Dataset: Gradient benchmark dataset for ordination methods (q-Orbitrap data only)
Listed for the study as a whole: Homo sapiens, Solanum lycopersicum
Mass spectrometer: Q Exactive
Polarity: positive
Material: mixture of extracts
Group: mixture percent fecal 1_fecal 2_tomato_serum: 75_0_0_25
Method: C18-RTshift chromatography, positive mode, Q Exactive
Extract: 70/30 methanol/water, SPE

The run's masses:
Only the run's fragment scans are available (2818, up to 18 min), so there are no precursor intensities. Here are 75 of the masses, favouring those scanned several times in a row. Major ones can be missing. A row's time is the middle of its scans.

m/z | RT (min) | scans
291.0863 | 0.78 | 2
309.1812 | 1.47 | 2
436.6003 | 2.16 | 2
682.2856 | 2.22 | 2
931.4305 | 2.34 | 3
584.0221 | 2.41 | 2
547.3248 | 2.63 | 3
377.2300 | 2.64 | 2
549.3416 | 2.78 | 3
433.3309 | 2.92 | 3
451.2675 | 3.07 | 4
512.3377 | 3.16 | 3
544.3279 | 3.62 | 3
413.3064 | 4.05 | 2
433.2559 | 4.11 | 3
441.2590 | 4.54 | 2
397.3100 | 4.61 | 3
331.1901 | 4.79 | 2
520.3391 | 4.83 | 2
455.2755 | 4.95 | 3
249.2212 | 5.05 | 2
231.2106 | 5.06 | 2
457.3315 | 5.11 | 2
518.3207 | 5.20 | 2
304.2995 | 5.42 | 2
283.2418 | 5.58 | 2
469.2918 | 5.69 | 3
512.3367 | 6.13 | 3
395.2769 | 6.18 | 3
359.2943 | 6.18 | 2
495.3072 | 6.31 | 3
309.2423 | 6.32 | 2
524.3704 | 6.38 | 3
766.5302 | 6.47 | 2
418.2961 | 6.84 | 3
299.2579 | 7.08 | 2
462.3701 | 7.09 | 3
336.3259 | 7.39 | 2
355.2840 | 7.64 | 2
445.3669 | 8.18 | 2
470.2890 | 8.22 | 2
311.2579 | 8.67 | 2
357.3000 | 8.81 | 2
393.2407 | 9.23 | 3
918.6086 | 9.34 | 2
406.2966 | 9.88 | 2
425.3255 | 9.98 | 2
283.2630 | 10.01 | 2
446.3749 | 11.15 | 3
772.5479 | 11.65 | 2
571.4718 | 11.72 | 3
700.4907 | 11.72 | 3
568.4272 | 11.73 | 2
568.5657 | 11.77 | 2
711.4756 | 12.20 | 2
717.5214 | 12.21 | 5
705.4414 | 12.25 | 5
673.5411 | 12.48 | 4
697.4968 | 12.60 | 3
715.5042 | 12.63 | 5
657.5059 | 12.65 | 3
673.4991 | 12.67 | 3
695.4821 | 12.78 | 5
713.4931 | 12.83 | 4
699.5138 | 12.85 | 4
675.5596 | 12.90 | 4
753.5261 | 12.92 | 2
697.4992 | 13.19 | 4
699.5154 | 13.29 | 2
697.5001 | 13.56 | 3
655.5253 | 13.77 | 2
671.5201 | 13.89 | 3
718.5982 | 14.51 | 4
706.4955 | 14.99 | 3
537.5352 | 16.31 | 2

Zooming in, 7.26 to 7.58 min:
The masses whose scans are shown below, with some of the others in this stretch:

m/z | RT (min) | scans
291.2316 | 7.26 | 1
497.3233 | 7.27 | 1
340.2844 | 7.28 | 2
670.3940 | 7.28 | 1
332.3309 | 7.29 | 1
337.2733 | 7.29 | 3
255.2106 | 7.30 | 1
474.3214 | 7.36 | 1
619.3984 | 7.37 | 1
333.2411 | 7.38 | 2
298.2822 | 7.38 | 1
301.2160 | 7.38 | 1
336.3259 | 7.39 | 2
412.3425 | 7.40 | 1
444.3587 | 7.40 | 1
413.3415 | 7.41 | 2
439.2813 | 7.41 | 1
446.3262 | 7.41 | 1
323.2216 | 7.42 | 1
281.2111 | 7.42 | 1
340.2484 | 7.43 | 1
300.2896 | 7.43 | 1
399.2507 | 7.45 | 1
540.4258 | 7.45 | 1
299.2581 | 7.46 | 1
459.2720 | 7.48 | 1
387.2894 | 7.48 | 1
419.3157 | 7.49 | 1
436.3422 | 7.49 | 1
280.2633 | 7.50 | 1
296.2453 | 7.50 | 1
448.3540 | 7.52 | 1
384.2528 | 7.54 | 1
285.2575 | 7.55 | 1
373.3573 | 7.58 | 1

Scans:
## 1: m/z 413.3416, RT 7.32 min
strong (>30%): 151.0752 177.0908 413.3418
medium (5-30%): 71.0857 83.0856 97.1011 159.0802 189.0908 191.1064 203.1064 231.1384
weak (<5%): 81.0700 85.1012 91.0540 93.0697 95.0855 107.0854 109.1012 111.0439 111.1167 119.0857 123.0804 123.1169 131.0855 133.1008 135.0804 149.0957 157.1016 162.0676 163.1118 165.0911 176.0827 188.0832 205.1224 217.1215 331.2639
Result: Ion formula probably C28H45O2+. Class: Prenol lipids. A better scan would help confirm this.
Assigned peaks:
413.3418: C28H45O2+ (precursor)
231.1384: C15H19O2+
217.1215: C14H17O2+
203.1064: C13H15O2+
191.1064: C12H15O2+
189.0908: C12H13O2+
177.0908: C11H13O2+
159.0802: C11H11O+
151.0752: C9H11O2+
149.0957: C10H13O+
97.1011: C7H13+
95.0855: C7H11+
83.0856: C6H11+
81.0700: C6H9+
71.0857: C5H11+

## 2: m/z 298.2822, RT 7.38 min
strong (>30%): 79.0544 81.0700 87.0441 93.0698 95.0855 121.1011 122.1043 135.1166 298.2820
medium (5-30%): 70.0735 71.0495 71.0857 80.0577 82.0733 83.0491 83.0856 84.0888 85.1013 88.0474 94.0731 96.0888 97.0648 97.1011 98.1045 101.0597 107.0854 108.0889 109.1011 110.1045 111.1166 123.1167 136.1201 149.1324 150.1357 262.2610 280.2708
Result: Composition C19H37O2+; not identified further. The selected precursor is its M+1 isotope peak.

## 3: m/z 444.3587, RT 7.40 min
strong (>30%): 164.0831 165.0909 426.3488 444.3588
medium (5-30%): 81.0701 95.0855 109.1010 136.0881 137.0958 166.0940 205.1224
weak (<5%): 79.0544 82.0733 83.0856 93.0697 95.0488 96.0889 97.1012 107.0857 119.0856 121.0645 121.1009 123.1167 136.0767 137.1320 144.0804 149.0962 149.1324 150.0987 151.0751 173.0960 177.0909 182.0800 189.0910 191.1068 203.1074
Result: Ranked ion formulas (unconfirmed): C27H46N3O2+ 0.85; C25H51NO3P+ 0.09. If right, neutral C27H45N3O2, [M+H]+. Under C27H46N3O2+: assigned product ions: 426.3488 C27H44N3O+, 205.1224 C13H17O2+, 203.1074 C13H15O2+, 165.0909 C10H13O2+, 137.0958 C9H13O+, 109.1010 C8H13+, 95.0855 C7H11+, 81.0701 C6H9+. Losses from the precursor: H2O to 426.3488.

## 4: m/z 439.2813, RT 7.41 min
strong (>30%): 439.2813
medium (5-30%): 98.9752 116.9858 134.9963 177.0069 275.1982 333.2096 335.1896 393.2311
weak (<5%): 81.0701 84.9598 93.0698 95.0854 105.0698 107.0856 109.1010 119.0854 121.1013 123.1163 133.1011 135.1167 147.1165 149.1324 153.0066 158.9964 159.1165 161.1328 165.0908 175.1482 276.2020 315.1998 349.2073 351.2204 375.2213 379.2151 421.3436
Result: Small ions: 161.1328 C12H17+, 159.1165 C12H15+, 149.1324 C11H17+, 147.1165 C11H15+, 119.0854 C9H11+, 109.1010 C8H13+, 107.0856 C8H11+, 105.0698 C8H9+, 95.0854 C7H11+, 93.0698 C7H9+, 81.0701 C6H9+.

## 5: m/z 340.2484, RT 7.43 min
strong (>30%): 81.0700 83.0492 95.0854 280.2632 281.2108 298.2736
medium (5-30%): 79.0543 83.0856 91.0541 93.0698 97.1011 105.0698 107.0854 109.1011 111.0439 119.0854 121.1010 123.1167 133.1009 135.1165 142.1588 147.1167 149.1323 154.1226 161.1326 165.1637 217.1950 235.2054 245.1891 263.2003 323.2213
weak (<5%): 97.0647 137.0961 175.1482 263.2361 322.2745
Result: Ion formula probably C19H34NO4+. Another ion of the same compound would help confirm this.
Assigned peaks:
323.2213: C19H31O4+ (NH3 lost)
281.2108: C17H29O3+ (C2H5NO lost)
263.2361: C18H31O+ (CH3NO3 lost)
263.2003: C17H27O2+ (C2H7NO2 lost)
245.1891: C17H25O+
235.2054: C16H27O+
217.1950: C16H25+
175.1482: C13H19+
165.1637: C12H21+
161.1326: C12H17+
154.1226: C9H16NO+
149.1323: C11H17+
147.1167: C11H15+
142.1588: C9H20N+
137.0961: C9H13O+
119.0854: C9H11+
111.0439: C6H7O2+
109.1011: C8H13+
107.0854: C8H11+
105.0698: C8H9+
97.1011: C7H13+
97.0647: C6H9O+
95.0854: C7H11+
93.0698: C7H9+
91.0541: C7H7+
83.0856: C6H11+
83.0492: C5H7O+
81.0700: C6H9+
79.0543: C6H7+

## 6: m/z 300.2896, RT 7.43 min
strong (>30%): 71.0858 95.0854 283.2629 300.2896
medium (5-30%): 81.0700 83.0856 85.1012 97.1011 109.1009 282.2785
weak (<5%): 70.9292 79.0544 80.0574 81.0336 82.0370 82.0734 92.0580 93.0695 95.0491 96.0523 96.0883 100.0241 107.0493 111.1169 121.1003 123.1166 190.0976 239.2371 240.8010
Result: Likely Palmitoylethanolamide, CCCCCCCCCCCCCCCC(=O)NCCO or a close isomer (C18H37NO2, [M+H]+). Class: Organonitrogen compounds.
Candidates for C18H37NO2 [M+H]+, with the chance of each:
0.37 Palmitoylethanolamide, CCCCCCCCCCCCCCCC(=O)NCCO
0.04 2-aminoethyl hexadecanoate, CCCCCCCCCCCCCCCC(=O)OCCN
0.59 something else
Assigned peaks:
300.2896: C18H38NO2+ (precursor)
283.2629: C18H35O2+ (NH3 lost)
282.2785: C18H36NO+ (H2O lost)
239.2371: C16H31O+ (C2H7NO lost)
109.1009: C8H13+
97.1011: C7H13+
95.0854: C7H11+
95.0491: C6H7O+
85.1012: C6H13+
83.0856: C6H11+
81.0700: C6H9+
81.0336: C5H5O+
71.0858: C5H11+

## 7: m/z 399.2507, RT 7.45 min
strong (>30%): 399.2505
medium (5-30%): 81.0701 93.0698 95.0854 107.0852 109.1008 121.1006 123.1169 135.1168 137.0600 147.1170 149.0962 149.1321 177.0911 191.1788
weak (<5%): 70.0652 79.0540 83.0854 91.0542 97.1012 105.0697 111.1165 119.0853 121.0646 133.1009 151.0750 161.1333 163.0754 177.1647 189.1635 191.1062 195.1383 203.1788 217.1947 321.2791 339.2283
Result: Losses from the precursor: C2H4O2 to 339.2283. Small ions: 149.1321 C11H17+, 149.0962 C10H13O+, 147.1170 C11H15+, 137.0600 C8H9O2+, 121.0646 C8H9O+, 119.0853 C9H11+, 111.1165 C8H15+, 109.1008 C8H13+, 107.0852 C8H11+, 105.0697 C8H9+, 97.1012 C7H13+, 95.0854 C7H11+, 93.0698 C7H9+, 91.0542 C7H7+, 83.0854 C6H11+, 81.0701 C6H9+, 79.0540 C6H7+, 70.0652 C4H8N+.

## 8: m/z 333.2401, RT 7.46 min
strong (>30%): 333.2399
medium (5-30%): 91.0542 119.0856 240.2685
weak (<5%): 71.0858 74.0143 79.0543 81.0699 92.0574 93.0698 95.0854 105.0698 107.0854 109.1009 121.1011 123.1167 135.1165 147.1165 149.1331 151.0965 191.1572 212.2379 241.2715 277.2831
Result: Ion formula probably C19H34NaO3+. Another ion of the same compound would help confirm this.
Assigned peaks:
333.2399: C19H34NaO3+ (precursor)
119.0856: C9H11+
107.0854: C8H11+
95.0854: C7H11+
93.0698: C7H9+
91.0542: C7H7+
81.0699: C6H9+
79.0543: C6H7+

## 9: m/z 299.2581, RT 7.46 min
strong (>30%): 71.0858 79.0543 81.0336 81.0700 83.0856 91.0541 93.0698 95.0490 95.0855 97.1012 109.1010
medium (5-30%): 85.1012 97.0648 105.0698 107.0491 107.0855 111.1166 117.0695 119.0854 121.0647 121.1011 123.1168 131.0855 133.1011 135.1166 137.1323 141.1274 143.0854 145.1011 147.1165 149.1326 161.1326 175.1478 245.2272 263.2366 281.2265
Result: A weak lead: MG 15:0, C18H36O4, [M+H-H2O]+.
Assigned peaks:
263.2366: C18H31O+ (2 H2O lost)
161.1326: C12H17+
149.1326: C11H17+
147.1165: C11H15+
145.1011: C11H13+
141.1274: C9H17O+
137.1323: C10H17+
131.0855: C10H11+
121.0647: C8H9O+
119.0854: C9H11+
117.0695: C9H9+
111.1166: C8H15+
109.1010: C8H13+
107.0855: C8H11+
107.0491: C7H7O+
105.0698: C8H9+
97.1012: C7H13+
97.0648: C6H9O+
95.0855: C7H11+
95.0490: C6H7O+
93.0698: C7H9+
91.0541: C7H7+
85.1012: C6H13+
83.0856: C6H11+
81.0700: C6H9+
81.0336: C5H5O+
79.0543: C6H7+
71.0858: C5H11+

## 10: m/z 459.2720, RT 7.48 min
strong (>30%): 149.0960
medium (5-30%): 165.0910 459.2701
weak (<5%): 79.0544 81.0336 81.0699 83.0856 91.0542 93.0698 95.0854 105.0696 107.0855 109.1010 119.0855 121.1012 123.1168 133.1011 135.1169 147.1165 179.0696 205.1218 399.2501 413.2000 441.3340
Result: Ranked ion formulas (unconfirmed): C20H44O9P+ 0.10. Small ions: 165.0910 C10H13O2+, 149.0960 C10H13O+.

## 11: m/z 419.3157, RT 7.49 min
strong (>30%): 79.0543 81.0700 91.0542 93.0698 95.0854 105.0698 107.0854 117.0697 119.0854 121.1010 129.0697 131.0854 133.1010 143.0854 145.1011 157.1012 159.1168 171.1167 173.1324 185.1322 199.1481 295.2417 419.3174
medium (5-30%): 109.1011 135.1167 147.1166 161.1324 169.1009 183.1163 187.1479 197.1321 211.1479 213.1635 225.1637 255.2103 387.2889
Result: Likely formula C26H42O4 ([M+H]+, ion C26H43O4+). Class: Glycerolipids.
Candidates for C26H42O4 [M+H]+, with the chance of each:
0.51 CCC=CCC=CCC=CCC=CCC=CCC=CCC(COCC(O)CO)OC
0.49 something else
Assigned peaks:
419.3174: C26H43O4+ (precursor)
387.2889: C25H39O3+ (CH4O lost)
255.2103: C19H27+
225.1637: C17H21+
213.1635: C16H21+
211.1479: C16H19+
199.1481: C15H19+
197.1321: C15H17+
187.1479: C14H19+
185.1322: C14H17+
183.1163: C14H15+
173.1324: C13H17+
171.1167: C13H15+
169.1009: C13H13+
161.1324: C12H17+
159.1168: C12H15+
157.1012: C12H13+
147.1166: C11H15+
145.1011: C11H13+
143.0854: C11H11+
131.0854: C10H11+
129.0697: C10H9+
119.0854: C9H11+
117.0697: C9H9+
109.1011: C8H13+
107.0854: C8H11+
105.0698: C8H9+
95.0854: C7H11+
93.0698: C7H9+
91.0542: C7H7+
81.0700: C6H9+
79.0543: C6H7+

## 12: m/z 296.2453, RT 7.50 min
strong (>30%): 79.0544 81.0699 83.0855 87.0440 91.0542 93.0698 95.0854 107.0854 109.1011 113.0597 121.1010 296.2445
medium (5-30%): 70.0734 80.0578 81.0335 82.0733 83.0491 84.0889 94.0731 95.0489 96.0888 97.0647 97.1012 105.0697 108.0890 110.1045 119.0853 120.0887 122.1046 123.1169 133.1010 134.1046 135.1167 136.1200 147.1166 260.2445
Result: Small ions: 95.0854 C7H11+, 95.0489 C6H7O+, 93.0698 C7H9+, 91.0542 C7H7+, 87.0440 C4H7O2+, 83.0855 C6H11+, 83.0491 C5H7O+, 81.0699 C6H9+, 81.0335 C5H5O+, 79.0544 C6H7+. Possible markers: 91.0542 (benzyl or tropylium).

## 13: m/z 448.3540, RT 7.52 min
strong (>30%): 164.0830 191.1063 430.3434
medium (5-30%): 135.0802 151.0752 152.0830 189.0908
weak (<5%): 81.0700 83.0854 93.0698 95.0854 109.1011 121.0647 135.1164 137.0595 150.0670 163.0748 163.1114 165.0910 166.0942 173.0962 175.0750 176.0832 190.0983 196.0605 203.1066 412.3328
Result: Ranked ion formulas (unconfirmed): C24H51NO4P+ 0.36; C26H46N3O3+ 0.24. Losses from the precursor: H2O to 430.3434. Small ions: 135.0802 C9H11O+.

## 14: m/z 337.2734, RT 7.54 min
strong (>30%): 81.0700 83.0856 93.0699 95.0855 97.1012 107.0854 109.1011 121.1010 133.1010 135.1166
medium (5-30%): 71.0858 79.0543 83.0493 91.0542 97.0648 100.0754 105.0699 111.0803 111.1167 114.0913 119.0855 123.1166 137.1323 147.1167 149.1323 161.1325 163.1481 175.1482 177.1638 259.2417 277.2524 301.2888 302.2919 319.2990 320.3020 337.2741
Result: Likely formula C21H38O4 ([M+H-H2O]+, ion C21H37O3+).
Assigned peaks:
337.2741: C21H37O3+ (precursor)
277.2524: C19H33O+ (C2H4O2 lost)
259.2417: C19H31+ (C2H6O3 lost)
177.1638: C13H21+
175.1482: C13H19+
163.1481: C12H19+
161.1325: C12H17+
149.1323: C11H17+
147.1167: C11H15+
137.1323: C10H17+
119.0855: C9H11+
111.1167: C8H15+
111.0803: C7H11O+
109.1011: C8H13+
107.0854: C8H11+
105.0699: C8H9+
97.1012: C7H13+
97.0648: C6H9O+
95.0855: C7H11+
93.0699: C7H9+
91.0542: C7H7+
83.0856: C6H11+
83.0493: C5H7O+
81.0700: C6H9+
79.0543: C6H7+
71.0858: C5H11+

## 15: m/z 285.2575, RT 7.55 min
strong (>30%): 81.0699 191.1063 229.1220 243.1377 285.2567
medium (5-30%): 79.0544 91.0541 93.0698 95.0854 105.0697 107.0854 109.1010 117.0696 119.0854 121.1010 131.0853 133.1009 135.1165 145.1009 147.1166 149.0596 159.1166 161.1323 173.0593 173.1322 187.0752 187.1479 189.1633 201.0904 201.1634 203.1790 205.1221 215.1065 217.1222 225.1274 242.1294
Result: Ion formula probably C21H33+. Another ion of the same compound would help confirm this.
Assigned peaks:
285.2567: C21H33+ (precursor)
203.1790: C15H23+ (C6H10 lost)
201.1634: C15H21+ (C6H12 lost)
189.1633: C14H21+ (C7H12 lost)
187.1479: C14H19+ (C7H14 lost)
173.1322: C13H17+
161.1323: C12H17+
159.1166: C12H15+
147.1166: C11H15+
145.1009: C11H13+
131.0853: C10H11+
119.0854: C9H11+
117.0696: C9H9+
109.1010: C8H13+
107.0854: C8H11+
105.0697: C8H9+
95.0854: C7H11+
93.0698: C7H9+
91.0541: C7H7+
81.0699: C6H9+
79.0544: C6H7+

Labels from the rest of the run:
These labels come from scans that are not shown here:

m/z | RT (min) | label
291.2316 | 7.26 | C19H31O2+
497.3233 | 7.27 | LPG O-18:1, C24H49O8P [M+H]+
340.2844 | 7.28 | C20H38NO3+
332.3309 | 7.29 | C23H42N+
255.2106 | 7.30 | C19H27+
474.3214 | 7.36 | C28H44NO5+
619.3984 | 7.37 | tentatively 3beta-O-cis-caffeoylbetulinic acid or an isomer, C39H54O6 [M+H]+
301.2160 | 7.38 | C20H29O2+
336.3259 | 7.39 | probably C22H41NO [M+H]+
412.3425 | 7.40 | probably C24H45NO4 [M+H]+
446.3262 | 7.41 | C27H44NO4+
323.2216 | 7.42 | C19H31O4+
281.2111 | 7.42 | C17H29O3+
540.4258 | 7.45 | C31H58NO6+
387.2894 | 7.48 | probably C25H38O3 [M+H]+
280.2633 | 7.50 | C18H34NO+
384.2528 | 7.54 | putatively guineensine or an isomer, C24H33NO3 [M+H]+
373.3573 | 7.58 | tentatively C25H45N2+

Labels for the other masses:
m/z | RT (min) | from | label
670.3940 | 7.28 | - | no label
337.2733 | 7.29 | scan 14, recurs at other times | probably C21H38O4 [M+H-H2O]+ (perhaps background, or a peak's tail)
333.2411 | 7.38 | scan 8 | tentatively C19H34NaO3+
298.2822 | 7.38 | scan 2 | perhaps an isotope peak of C19H37O2+
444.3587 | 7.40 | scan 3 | no label
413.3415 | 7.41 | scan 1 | tentatively C28H45O2+
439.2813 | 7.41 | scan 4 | no label
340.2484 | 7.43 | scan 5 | tentatively C19H34NO4+
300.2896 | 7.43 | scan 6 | likely Palmitoylethanolamide or an isomer, C18H37NO2 [M+H]+
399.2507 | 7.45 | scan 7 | no label
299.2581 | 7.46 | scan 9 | tentatively MG 15:0, C18H36O4 [M+H-H2O]+
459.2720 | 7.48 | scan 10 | no label
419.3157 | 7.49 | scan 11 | probably C26H42O4 [M+H]+
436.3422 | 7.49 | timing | probably [M+NH4]+ of the molecule that gives 419.3157 (C26H42O4)
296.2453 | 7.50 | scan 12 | no label
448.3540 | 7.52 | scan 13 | no label
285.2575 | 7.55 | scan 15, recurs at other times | tentatively C21H33+ (perhaps background, or a peak's tail)

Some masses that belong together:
- At 7.49 min, 2 masses probably come from one molecule, C26H42O4: 419.3157 [M+H]+ and 436.3422 [M+NH4]+.